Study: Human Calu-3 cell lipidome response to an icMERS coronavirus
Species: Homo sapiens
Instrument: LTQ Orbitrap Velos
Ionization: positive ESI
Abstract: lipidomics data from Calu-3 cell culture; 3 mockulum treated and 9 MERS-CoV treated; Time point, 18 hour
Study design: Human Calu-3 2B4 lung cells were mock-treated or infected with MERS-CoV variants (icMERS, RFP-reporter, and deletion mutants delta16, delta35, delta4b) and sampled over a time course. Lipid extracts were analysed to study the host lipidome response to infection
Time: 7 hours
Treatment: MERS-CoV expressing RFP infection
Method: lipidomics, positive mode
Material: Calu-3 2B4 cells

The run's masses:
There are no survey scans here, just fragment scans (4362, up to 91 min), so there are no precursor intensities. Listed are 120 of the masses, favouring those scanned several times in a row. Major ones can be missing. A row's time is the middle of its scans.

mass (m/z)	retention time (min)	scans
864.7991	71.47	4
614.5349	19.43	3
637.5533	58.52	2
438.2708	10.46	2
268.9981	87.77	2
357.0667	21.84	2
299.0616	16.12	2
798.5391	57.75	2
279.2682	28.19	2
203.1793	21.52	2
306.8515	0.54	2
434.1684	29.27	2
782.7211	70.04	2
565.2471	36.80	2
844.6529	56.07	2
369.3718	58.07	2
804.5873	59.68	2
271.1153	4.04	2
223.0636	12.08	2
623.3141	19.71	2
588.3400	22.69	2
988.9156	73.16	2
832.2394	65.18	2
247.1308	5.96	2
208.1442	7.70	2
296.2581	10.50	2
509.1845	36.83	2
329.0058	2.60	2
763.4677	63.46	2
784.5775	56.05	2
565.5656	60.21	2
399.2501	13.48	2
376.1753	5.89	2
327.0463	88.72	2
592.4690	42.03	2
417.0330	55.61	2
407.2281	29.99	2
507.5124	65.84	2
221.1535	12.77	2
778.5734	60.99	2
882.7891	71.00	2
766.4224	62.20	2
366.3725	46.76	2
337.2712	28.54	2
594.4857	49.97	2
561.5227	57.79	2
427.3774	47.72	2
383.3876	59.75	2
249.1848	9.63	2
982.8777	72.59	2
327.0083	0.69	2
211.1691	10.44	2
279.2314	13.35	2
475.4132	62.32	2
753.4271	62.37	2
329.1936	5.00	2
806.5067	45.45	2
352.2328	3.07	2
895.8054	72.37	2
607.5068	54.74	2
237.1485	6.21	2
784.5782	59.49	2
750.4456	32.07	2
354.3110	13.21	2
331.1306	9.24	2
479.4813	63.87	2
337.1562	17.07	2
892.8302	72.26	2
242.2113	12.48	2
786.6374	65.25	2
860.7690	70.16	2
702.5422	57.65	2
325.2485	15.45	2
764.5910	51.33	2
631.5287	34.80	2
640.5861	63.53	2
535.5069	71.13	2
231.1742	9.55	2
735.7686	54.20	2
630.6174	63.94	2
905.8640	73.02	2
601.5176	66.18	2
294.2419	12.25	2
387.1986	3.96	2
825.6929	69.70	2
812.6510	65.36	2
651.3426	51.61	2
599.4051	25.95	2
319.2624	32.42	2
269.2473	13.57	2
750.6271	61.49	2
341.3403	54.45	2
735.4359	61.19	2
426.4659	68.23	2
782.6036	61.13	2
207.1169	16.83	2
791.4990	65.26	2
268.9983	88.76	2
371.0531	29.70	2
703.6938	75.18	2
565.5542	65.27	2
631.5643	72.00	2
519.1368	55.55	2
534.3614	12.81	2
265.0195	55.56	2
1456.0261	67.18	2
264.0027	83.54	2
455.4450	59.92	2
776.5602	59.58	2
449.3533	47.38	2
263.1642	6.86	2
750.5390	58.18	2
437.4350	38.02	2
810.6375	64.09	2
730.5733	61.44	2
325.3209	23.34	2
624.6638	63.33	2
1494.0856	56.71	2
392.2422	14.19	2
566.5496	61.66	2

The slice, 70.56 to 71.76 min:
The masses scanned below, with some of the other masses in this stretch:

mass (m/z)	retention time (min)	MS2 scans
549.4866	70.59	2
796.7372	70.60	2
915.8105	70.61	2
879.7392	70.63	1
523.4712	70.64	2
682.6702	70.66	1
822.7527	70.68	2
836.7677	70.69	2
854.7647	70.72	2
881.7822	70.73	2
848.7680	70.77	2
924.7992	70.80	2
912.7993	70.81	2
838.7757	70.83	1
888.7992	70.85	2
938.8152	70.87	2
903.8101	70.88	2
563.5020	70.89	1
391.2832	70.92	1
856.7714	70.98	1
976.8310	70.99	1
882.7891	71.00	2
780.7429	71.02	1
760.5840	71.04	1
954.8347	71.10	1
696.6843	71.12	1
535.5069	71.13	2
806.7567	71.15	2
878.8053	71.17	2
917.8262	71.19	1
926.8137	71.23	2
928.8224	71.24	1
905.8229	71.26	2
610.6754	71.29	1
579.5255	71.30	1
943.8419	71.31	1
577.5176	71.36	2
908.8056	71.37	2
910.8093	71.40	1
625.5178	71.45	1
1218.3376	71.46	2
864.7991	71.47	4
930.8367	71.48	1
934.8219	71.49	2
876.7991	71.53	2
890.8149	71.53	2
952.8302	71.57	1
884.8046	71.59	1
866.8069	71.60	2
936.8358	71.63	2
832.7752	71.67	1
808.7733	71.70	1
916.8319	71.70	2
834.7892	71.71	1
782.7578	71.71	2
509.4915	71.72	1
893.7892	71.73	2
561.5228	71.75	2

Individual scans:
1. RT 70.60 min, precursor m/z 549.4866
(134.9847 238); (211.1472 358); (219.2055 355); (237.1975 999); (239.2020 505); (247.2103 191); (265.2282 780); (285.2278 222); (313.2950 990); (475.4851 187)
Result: Composition C35H65O4+; not identified further. This scan alone may not settle the call.

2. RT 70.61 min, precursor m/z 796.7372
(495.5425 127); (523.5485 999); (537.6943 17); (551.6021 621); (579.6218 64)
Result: Ion formula probably C49H98NO6+. This scan alone may not settle the call.

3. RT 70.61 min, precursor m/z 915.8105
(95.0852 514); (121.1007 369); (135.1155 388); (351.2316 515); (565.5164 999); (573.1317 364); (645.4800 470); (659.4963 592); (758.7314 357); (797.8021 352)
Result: Ion formula probably C57H107N2O6+. This ion alone may not settle the call.

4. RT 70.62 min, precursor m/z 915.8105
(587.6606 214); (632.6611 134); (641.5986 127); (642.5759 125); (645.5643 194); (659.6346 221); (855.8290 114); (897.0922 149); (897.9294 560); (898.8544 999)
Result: Ion formula probably C57H107N2O6+. This ion alone may not settle the call.

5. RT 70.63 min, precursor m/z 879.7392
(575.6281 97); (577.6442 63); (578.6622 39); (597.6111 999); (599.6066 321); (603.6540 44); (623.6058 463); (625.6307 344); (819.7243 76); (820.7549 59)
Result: Composition C55H100NaO6+; not identified further. This scan alone may not settle the call.

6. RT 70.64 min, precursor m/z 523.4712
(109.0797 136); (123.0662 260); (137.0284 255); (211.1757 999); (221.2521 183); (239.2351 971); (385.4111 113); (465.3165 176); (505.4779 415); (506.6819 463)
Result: Composition C33H63O4+; not identified further. This scan alone may not settle the call.

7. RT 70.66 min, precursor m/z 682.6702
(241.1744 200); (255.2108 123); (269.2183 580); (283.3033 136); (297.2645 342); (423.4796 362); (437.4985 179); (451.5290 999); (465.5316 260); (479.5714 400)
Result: Ion formula probably C43H88NO4+.

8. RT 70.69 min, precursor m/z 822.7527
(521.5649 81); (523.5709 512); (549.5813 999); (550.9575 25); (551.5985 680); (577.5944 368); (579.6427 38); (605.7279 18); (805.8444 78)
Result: Ion formula probably C51H100NO6+.

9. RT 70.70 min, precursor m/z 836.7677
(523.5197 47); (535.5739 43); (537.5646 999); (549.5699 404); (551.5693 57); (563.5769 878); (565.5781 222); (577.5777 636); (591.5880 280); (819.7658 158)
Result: Ion formula probably C52H102NO6+. This scan alone may not settle the call. Confidence 0.73.

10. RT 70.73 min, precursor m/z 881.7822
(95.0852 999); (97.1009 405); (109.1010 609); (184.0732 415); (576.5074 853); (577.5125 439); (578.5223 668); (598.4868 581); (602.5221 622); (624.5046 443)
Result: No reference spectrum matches. Formula: undetermined. Low-mass fragments fit 109.1010 C8H13+, 97.1009 C7H13+, 95.0852 C7H11+.

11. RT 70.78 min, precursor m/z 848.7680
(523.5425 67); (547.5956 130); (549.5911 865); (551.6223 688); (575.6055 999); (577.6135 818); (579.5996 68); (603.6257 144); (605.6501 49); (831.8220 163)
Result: Ion formula probably C53H102NO6+. This scan alone may not settle the call.

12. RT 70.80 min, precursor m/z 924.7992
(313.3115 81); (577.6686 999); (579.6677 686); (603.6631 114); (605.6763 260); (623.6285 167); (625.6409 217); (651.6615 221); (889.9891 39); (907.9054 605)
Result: Ion formula probably C59H106NO6+.

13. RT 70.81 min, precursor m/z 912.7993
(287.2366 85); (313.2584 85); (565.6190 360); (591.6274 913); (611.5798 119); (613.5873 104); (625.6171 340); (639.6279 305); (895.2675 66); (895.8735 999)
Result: Ion formula probably C58H106NO6+. This scan alone may not settle the call.

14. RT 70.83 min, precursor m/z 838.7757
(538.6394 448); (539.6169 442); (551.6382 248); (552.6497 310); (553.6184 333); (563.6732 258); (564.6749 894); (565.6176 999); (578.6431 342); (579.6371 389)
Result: Composition C52H102NO6+; not identified further. What was isolated is the M+2 isotope of that ion.

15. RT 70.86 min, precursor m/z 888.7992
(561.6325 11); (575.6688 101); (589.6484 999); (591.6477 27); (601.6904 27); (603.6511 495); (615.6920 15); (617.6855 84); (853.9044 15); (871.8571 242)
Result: Composition C56H106NO6+; not identified further. This scan alone may not settle the call.

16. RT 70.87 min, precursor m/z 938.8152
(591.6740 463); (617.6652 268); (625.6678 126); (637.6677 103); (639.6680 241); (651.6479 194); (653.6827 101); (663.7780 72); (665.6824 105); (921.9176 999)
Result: Ion formula probably C60H108NO6+.

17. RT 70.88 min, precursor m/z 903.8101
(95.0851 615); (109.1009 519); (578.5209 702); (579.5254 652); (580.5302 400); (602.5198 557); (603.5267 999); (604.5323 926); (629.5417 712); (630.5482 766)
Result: Composition C56H107N2O6+; not identified further. This ion alone may not settle the call.

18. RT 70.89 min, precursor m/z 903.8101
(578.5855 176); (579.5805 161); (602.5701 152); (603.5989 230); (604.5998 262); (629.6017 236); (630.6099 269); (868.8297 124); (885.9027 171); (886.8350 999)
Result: Ion formula probably C56H107N2O6+. This ion alone may not settle the call.

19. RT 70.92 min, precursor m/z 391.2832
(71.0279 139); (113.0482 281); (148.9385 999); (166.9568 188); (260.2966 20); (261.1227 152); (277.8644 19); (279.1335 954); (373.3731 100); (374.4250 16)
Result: Ion formula probably C24H39O4+. This scan alone may not settle the call. Much of the strong signal is not assigned to this ion.

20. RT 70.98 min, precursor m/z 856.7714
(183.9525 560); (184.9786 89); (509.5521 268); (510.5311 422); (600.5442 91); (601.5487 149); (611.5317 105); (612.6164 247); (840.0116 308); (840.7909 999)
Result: Ion formula probably C55H102NO5+. This scan alone may not settle the call. Much of the strong signal is not assigned to this ion.

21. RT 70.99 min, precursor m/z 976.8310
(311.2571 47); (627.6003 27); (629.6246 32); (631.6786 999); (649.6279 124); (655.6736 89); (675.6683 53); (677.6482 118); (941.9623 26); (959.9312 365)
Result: Composition C63H110NO6+; not identified further. This scan alone may not settle the call.

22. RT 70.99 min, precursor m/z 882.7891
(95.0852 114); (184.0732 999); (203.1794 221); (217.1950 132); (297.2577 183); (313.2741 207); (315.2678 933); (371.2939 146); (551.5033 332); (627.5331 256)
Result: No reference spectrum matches. Formula: undetermined. Low-mass fragments fit 95.0852 C7H11+.

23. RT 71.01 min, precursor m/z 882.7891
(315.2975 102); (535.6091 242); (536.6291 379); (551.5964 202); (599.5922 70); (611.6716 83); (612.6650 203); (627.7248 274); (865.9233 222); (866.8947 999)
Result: Ion formula probably C57H104NO5+. This scan alone may not settle the call.

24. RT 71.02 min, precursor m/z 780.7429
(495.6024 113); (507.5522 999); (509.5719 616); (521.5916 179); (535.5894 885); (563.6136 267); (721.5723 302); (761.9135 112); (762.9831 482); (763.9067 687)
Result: Ion formula probably C49H98NO5+.

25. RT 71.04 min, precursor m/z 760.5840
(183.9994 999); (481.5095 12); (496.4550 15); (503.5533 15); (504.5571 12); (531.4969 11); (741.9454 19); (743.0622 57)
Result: Ion formula probably C42H83NO8P+.

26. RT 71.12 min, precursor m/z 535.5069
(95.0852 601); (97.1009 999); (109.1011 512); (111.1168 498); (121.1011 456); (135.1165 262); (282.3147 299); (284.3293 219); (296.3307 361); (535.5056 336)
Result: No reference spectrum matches. Ranked ion formulas (unconfirmed): C35H67O3+, score 0.61. The first would be C35H66O3 as [M+H]+. Low-mass fragments fit 121.1011 C9H13+, 111.1168 C8H15+, 109.1011 C8H13+, 97.1009 C7H13+, 95.0852 C7H11+.

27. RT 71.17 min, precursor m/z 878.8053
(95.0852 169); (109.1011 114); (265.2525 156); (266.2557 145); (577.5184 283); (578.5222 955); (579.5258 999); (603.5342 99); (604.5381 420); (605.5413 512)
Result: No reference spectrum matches. Formula: undetermined. Low-mass fragments fit 109.1011 C8H13+, 95.0852 C7H11+.

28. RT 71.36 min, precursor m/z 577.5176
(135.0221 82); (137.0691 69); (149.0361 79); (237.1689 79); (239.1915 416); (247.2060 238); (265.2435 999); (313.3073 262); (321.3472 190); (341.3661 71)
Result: Ion formula probably C37H69O4+. This scan alone may not settle the call.

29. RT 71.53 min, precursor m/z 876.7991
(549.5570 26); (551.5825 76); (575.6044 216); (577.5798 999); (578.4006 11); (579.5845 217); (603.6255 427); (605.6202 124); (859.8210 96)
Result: Composition C55H106NO6+; not identified further. This scan alone may not settle the call. Confidence 0.96.

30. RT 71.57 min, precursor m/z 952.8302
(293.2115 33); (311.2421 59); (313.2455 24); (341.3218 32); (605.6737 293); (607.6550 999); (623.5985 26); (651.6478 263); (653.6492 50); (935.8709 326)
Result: Composition C61H110NO6+; not identified further. This scan alone may not settle the call.

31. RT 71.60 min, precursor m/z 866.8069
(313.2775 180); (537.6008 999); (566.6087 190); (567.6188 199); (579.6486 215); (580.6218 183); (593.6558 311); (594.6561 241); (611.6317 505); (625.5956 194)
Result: Ion formula probably C54H106NO6+. What was isolated is the M+2 isotope of that ion.

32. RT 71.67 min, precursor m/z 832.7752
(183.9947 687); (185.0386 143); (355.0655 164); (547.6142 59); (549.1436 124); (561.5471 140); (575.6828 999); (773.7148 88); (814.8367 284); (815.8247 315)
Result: Ion formula probably C53H102NO5+. This scan alone may not settle the call.

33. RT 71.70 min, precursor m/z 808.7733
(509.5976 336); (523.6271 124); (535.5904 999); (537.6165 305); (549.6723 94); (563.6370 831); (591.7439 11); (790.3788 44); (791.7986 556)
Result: Ion formula probably C51H102NO5+. This scan alone may not settle the call.

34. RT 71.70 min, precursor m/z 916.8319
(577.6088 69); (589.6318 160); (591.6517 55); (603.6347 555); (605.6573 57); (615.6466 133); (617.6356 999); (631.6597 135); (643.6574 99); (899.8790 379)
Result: Ion formula probably C58H110NO6+. This scan alone may not settle the call.

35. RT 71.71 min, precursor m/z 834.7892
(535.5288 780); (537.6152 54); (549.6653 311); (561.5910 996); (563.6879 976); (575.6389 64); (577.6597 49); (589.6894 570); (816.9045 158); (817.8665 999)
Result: Ion formula probably C53H104NO5+. This scan alone may not settle the call.

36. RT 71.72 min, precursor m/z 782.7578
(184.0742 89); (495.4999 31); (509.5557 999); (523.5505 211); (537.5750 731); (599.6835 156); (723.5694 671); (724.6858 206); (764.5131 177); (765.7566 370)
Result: Ion formula probably C49H100NO5+. This scan alone may not settle the call.

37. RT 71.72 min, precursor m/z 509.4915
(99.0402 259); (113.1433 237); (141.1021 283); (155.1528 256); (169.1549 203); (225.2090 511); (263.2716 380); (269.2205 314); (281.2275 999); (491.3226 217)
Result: Ion formula probably C33H65O3+. This scan alone may not settle the call. Much of the strong signal is not assigned to this ion.

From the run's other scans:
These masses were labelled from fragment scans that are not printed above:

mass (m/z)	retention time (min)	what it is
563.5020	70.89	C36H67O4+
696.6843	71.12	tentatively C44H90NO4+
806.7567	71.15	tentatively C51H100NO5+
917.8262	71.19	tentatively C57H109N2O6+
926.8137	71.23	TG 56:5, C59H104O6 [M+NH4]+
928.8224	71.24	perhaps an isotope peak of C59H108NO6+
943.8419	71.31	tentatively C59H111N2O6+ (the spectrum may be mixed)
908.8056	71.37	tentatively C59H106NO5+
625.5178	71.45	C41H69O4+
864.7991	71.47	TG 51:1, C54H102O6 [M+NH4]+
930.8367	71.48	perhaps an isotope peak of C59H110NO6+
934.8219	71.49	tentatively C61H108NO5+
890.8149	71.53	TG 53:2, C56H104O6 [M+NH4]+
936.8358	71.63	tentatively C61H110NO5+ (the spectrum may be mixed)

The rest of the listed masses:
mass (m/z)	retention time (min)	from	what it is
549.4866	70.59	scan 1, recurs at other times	probably C35H65O4+ (perhaps background, or a peak's tail)
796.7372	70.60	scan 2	tentatively C49H98NO6+
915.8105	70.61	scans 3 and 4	tentatively C57H107N2O6+
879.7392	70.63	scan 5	probably C55H100NaO6+
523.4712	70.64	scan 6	probably C33H63O4+
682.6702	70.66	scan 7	tentatively C43H88NO4+
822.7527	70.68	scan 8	tentatively C51H100NO6+
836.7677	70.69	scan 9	tentatively C52H102NO6+
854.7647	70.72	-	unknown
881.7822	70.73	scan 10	unknown
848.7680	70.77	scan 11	tentatively C53H102NO6+
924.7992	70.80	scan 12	tentatively C59H106NO6+
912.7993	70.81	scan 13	tentatively C58H106NO6+
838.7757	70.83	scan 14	perhaps an isotope peak of C52H102NO6+
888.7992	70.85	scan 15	probably C56H106NO6+
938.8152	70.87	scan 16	tentatively C60H108NO6+
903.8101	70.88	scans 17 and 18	probably C56H107N2O6+
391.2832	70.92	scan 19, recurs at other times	tentatively C24H39O4+ (the spectrum may be mixed) (perhaps background, or a peak's tail)
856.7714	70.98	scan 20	tentatively C55H102NO5+ (the spectrum may be mixed)
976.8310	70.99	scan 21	probably C63H110NO6+
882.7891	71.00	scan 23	tentatively C57H104NO5+
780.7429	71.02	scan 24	tentatively C49H98NO5+
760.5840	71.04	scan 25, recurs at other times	tentatively C42H83NO8P+ (perhaps background, or a peak's tail)
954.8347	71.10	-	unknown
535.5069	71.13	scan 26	unknown
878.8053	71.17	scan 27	unknown
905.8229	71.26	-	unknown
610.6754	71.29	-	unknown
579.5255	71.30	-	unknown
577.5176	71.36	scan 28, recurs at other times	tentatively C37H69O4+ (perhaps background, or a peak's tail)
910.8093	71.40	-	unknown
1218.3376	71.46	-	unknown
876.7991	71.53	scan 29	probably C55H106NO6+
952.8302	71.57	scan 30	probably C61H110NO6+
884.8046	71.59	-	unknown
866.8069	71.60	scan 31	perhaps an isotope peak of C54H106NO6+
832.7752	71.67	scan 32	tentatively C53H102NO5+
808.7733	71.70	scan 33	tentatively C51H102NO5+
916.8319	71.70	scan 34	tentatively C58H110NO6+
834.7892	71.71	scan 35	tentatively C53H104NO5+
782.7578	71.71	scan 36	tentatively C49H100NO5+
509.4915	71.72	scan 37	tentatively C33H65O3+ (the spectrum may be mixed)
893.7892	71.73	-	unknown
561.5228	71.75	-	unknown